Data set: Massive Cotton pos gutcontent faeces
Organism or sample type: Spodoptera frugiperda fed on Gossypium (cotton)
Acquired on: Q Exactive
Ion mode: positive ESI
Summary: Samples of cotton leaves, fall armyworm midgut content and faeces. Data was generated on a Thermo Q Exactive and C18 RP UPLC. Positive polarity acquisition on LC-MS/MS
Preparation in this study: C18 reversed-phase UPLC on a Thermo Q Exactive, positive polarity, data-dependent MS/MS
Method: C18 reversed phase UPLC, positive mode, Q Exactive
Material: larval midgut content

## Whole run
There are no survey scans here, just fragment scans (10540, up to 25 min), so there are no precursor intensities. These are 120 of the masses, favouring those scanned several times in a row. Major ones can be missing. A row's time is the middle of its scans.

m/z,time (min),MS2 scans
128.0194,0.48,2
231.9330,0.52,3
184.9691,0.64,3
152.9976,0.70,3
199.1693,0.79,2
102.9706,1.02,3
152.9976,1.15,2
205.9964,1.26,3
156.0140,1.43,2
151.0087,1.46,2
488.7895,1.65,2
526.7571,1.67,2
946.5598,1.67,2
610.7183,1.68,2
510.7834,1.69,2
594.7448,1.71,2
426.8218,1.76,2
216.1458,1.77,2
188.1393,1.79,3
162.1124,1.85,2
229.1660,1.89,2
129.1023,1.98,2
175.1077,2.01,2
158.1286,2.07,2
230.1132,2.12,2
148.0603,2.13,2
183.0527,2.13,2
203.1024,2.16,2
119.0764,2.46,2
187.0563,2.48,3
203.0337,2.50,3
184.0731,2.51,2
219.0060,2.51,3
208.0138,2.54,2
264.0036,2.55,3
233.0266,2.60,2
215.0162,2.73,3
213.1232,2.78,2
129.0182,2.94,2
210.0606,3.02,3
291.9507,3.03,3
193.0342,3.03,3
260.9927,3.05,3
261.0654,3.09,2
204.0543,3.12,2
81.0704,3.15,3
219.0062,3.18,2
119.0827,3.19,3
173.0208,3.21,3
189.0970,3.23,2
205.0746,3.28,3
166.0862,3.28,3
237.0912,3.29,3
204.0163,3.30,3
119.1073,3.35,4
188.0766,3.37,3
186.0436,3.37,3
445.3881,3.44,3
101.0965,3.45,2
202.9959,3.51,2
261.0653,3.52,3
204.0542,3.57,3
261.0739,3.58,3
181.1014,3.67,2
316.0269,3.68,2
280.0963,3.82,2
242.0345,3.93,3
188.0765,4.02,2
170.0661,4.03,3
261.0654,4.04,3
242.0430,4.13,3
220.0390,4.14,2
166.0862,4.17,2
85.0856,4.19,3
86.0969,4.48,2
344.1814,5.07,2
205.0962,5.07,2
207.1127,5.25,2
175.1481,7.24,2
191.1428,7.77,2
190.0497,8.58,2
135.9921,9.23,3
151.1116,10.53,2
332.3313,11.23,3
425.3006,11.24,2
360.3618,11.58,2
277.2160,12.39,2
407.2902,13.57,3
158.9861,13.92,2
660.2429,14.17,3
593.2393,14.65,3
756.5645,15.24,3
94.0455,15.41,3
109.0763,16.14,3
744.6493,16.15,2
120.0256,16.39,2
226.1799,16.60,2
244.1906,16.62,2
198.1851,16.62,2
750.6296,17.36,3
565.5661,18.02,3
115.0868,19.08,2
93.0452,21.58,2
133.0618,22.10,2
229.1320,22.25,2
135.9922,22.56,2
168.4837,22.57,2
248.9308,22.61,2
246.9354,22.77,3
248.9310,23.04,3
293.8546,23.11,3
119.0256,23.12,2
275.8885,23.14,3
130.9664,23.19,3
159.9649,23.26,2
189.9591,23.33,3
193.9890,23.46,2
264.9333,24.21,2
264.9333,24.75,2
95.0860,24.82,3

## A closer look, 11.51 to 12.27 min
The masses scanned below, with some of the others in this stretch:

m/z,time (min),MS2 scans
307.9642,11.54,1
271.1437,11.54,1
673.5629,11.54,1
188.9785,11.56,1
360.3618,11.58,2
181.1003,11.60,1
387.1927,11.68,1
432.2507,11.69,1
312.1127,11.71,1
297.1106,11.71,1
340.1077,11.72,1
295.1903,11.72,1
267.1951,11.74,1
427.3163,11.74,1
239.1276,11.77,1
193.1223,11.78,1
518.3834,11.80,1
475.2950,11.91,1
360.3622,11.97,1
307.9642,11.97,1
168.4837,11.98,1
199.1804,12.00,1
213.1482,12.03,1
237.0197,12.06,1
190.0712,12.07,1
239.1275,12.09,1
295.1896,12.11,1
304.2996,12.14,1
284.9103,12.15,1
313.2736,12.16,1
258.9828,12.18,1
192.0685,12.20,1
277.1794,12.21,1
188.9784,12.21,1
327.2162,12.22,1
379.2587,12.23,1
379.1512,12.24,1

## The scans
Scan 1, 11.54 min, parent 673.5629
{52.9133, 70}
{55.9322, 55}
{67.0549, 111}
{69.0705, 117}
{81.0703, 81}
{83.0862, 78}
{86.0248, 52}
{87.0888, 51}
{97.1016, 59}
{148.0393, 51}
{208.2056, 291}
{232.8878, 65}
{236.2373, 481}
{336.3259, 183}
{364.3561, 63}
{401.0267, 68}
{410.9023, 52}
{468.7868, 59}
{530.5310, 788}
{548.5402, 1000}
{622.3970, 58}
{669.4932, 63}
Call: Fragments: 548.5402 C36H70NO2+, 530.5310 C36H68NO+, 236.2373 C16H30N+, 81.0703 C6H9+, 69.0705 C5H9+, 67.0549 C5H7+. Ion C38H78N2O5P+, likely [M+H]+ of C38H77N2O5P; structure open.
Ranked candidates for C38H77N2O5P [M+H]+: 0.15 CCCCCCCCCCCC=CC(O)C(COP(=O)(O)CCN)NC(=O)CCCCCCCCCCCCCCCCCCC (in silico) | 0.03 CCCCCCCCCC=CC(O)C(COP(=O)(O)CCN)NC(=O)CCCCCCCCCCCCCCCCCCCCC (in silico) | 0.82 other

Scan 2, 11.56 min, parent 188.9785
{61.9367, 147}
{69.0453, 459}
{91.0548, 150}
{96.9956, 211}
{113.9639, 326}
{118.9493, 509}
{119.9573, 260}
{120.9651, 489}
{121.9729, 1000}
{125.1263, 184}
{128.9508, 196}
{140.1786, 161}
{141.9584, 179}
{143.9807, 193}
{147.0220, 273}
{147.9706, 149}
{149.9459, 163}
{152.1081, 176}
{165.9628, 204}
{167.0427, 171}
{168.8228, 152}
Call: Likely inorganic or metal-containing ion.

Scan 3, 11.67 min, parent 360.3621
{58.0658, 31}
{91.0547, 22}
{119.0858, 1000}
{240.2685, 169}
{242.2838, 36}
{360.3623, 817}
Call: Tentatively (4-ethylphenyl)methyl-dimethyl-tetradecylazanium, CCCCCCCCCCCCCC[N+](C)(C)Cc1ccc(CC)cc1 or a related isomer (C25H46N, [M]+). Likely class: Benzene and substituted derivatives.
Ranked candidates for C25H46N [M]+: 0.37 (4-ethylphenyl)methyl-dimethyl-tetradecylazanium, CCCCCCCCCCCCCC[N+](C)(C)Cc1ccc(CC)cc1 | 0.63 other

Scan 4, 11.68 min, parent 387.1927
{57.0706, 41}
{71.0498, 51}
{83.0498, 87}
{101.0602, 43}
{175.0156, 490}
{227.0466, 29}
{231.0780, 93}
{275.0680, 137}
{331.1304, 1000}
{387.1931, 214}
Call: Fragments: 331.1304 C17H19N2O5+, 275.0680 C13H11N2O5+, 231.0780 C12H11N2O3+, 101.0602 C5H9O2+, 83.0498 C5H7O+, 71.0498 C4H7O+. Tentative composition C21H27N2O5+.

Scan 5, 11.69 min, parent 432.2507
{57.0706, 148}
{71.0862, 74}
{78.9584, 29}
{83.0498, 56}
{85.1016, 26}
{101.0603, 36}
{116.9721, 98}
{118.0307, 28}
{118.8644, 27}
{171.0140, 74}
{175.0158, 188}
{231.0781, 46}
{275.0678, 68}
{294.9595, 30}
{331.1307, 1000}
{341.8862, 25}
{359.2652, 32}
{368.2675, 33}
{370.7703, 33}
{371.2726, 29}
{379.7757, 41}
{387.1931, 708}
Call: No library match. Candidate ion formulas, none certain: C21H39NO6P+, score 0.48. Neutral losses: C2H7N to 387.1931. Fragments with one fitting formula: 83.0498 C5H7O+, 71.0862 C5H11+, 57.0706 C4H9+.

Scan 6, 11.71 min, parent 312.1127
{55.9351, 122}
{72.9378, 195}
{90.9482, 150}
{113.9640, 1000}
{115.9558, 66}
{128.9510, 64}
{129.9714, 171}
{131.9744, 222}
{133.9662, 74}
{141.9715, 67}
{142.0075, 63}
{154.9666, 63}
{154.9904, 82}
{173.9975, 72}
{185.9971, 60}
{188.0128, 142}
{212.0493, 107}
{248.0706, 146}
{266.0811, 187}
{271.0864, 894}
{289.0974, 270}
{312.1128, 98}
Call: Probably not a sample metabolite as such: iron adduct ion, FeC13H24N2O3+.

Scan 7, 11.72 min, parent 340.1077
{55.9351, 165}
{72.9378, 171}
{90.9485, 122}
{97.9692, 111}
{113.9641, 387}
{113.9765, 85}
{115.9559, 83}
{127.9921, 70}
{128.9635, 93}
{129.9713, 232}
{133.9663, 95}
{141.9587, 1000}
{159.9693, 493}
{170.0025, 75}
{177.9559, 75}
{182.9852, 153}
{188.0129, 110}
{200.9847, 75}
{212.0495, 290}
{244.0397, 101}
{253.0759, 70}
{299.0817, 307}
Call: Probably not a sample metabolite as such: iron adduct ion, FeC14H24N2O4+.

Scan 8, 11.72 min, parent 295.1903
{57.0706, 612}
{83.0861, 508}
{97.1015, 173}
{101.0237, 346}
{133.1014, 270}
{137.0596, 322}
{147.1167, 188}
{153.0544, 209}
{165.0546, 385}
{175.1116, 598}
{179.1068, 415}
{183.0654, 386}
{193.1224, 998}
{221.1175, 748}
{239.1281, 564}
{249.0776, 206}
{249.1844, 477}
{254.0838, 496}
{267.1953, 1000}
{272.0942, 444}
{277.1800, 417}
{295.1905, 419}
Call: Assigned product ions: 221.1175 C13H17O3+, 193.1224 C12H17O2+, 175.1116 C12H15O+, 57.0706 C4H9+. Ion formula C17H27O4+; adduct and structure open.

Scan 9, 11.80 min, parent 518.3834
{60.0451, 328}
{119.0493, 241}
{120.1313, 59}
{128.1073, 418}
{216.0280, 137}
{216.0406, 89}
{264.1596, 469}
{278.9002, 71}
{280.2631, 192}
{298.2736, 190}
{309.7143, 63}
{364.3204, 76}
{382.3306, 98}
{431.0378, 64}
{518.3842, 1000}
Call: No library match. Formula: undetermined. Fragments with one fitting formula: 128.1073 C7H14NO+, 60.0451 C2H6NO+.

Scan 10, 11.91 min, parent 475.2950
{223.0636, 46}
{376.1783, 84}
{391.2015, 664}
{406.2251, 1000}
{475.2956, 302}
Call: Tentative composition C30H39N2O3+. This ion alone may not settle the call.

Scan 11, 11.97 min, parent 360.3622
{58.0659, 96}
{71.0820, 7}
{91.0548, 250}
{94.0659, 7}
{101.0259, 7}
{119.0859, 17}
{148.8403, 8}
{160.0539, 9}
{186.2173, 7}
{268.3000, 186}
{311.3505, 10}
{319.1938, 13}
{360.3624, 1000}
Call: Fragments: 268.3000 C18H38N+, 119.0859 C9H11+, 91.0548 C7H7+, 58.0659 C3H8N+. Ion formula C25H46N+; adduct and structure open.

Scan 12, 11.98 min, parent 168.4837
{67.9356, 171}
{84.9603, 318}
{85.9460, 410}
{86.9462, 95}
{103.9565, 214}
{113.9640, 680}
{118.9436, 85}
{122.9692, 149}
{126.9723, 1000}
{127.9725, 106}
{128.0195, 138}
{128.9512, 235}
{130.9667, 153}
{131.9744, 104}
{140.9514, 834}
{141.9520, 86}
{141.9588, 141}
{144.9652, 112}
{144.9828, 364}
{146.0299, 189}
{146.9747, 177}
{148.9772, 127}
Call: Likely inorganic or metal-containing ion.

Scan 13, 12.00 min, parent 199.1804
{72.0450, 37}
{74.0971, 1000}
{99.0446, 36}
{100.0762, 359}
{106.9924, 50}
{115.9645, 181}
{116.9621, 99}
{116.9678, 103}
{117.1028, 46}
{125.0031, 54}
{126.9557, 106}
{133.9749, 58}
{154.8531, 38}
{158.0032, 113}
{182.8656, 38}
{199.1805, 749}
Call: Fragments: 117.1028 C5H13N2O+, 100.0762 C5H10NO+, 74.0971 C4H12N+. Ion C11H23N2O+, likely [M+H]+ of C11H22N2O; structure open.
Ranked candidates for C11H22N2O [M+H]+: 0.19 3-cyclohexyl-1,1-diethylurea, CCN(CC)C(=O)NC1CCCCC1 | 0.81 other

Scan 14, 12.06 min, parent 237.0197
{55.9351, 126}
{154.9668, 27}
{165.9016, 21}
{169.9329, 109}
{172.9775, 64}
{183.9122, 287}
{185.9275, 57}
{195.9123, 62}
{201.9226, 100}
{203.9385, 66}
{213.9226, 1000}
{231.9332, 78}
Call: Likely inorganic or metal-containing ion.

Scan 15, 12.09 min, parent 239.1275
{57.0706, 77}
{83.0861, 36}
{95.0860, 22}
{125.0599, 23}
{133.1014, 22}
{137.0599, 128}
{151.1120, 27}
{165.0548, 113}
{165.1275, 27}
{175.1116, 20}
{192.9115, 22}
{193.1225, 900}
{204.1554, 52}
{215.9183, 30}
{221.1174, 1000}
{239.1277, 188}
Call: Assigned ions: 221.1174 C13H17O3+, 193.1225 C12H17O2+, 137.0599 C8H9O2+. Ion formula C13H19O4+; adduct and structure open.

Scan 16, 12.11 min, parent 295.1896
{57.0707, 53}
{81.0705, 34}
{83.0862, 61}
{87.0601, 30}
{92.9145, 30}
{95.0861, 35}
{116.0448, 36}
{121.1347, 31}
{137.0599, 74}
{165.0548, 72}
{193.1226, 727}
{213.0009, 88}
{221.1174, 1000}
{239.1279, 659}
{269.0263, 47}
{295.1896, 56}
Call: Peaks explained: 221.1174 C13H17O3+, 193.1226 C12H17O2+. Ion C17H27O4+, likely [M+H]+ of C17H26O4; structure open.

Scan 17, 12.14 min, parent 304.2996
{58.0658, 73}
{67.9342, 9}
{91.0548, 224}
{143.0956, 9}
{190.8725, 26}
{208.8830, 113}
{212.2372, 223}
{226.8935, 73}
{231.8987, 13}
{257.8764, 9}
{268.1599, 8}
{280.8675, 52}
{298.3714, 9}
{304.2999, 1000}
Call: Assigned product ions: 212.2372 C14H30N+, 91.0548 C7H7+, 58.0658 C3H8N+. [M]+ of C21H38N: Benzododecinium, CCCCCCCCCCCC[N+](C)(C)Cc1ccccc1, or an isomer much like it.

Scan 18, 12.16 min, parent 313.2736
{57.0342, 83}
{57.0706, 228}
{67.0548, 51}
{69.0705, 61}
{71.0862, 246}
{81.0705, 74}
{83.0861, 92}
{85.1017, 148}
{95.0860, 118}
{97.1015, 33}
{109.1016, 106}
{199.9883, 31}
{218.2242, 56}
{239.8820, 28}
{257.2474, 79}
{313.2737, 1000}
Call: Peaks explained: 109.1016 C8H13+, 95.0860 C7H11+, 85.1017 C6H13+, 83.0861 C6H11+, 71.0862 C5H11+, 57.0706 C4H9+. Ion formula C19H37O3+; adduct and structure open.

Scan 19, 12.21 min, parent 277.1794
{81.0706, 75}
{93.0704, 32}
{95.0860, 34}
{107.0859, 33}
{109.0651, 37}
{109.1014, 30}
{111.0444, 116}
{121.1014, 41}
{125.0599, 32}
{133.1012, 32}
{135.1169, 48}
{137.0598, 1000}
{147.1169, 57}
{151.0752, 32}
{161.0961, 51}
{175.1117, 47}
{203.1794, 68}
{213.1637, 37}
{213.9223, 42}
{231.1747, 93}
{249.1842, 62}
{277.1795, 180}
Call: Fragment formulas: 231.1747 C16H23O+, 203.1794 C15H23+, 147.1169 C11H15+, 137.0598 C8H9O2+, 111.0444 C6H7O2+, 81.0706 C6H9+. Ion formula C17H25O3+; adduct and structure open.

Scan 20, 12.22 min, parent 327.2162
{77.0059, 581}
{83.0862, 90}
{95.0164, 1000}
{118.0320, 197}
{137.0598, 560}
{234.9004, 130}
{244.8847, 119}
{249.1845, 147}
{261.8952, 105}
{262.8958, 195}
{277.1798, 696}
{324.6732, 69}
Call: Assigned product ions: 277.1798 C17H25O3+, 137.0598 C8H9O2+, 83.0862 C6H11+. Tentative composition C18H31O5+.

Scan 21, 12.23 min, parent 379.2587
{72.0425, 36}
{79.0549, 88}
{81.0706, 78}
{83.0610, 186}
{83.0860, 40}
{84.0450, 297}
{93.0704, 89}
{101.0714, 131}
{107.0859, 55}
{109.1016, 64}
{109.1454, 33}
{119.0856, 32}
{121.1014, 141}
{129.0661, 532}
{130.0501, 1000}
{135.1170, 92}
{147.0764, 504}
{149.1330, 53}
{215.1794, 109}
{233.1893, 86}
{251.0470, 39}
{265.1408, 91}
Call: Fragment formulas: 147.0764 C5H11N2O3+, 130.0501 C5H8NO3+, 129.0661 C5H9N2O2+, 84.0450 C4H6NO+. Level 3: related to FA 16:1 amide of glutamine, with -H4 (-4.0313 Da). 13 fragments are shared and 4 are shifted. Ion C21H35N2O4+, neutral C21H34N2O4. Suggests four fewer hydrogens (two more double bonds or rings). Treat the relationship as a lead only.

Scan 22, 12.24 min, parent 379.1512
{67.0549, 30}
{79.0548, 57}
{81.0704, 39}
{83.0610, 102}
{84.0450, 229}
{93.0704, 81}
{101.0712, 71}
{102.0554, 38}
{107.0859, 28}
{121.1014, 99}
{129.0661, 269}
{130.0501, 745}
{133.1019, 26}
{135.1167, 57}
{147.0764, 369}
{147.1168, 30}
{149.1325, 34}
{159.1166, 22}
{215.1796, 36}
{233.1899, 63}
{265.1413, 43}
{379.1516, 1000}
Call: Fragments: 147.0764 C5H11N2O3+, 130.0501 C5H8NO3+. Tentative composition C18H23N2O7+.

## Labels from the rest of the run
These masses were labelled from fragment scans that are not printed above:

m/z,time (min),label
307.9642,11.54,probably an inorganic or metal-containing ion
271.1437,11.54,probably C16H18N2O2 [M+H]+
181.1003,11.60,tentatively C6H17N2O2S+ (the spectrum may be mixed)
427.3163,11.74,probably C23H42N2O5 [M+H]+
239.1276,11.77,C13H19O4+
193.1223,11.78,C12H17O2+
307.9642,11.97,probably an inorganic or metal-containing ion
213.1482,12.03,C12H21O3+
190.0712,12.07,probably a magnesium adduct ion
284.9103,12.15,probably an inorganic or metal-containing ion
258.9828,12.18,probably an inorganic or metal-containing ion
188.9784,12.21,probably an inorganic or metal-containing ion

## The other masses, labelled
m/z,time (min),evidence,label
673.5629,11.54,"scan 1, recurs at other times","probably C38H77N2O5P [M+H]+ (perhaps background, or a peak's tail)"
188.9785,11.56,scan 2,probably an inorganic or metal-containing ion
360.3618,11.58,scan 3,"tentatively (4-ethylphenyl)methyl-dimethyl-tetradecylazanium or an isomer, C25H46N [M]+, usually a lab contaminant"
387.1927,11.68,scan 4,tentatively C21H27N2O5+
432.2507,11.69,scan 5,not assigned
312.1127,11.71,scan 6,probably an iron adduct ion
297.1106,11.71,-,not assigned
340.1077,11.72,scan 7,probably an iron adduct ion
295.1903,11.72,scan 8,C17H27O4+
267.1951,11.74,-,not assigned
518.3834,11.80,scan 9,not assigned
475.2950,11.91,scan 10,tentatively C30H39N2O3+
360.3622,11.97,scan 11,C25H46N+
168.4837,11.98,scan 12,probably an inorganic or metal-containing ion
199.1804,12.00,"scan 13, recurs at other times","probably C11H22N2O [M+H]+ (perhaps background, or a peak's tail)"
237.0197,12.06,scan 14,probably an inorganic or metal-containing ion
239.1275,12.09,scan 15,C13H19O4+
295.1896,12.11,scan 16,probably C17H26O4 [M+H]+
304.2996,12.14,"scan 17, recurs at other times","Benzododecinium or an isomer, C21H38N [M]+, usually a lab contaminant (perhaps background, or a peak's tail)"
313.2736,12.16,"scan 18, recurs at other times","C19H37O3+ (perhaps background, or a peak's tail)"
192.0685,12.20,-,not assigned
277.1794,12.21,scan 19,C17H25O3+
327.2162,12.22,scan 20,tentatively C18H31O5+
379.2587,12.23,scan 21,C21H35N2O4+
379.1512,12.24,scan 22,tentatively C18H23N2O7+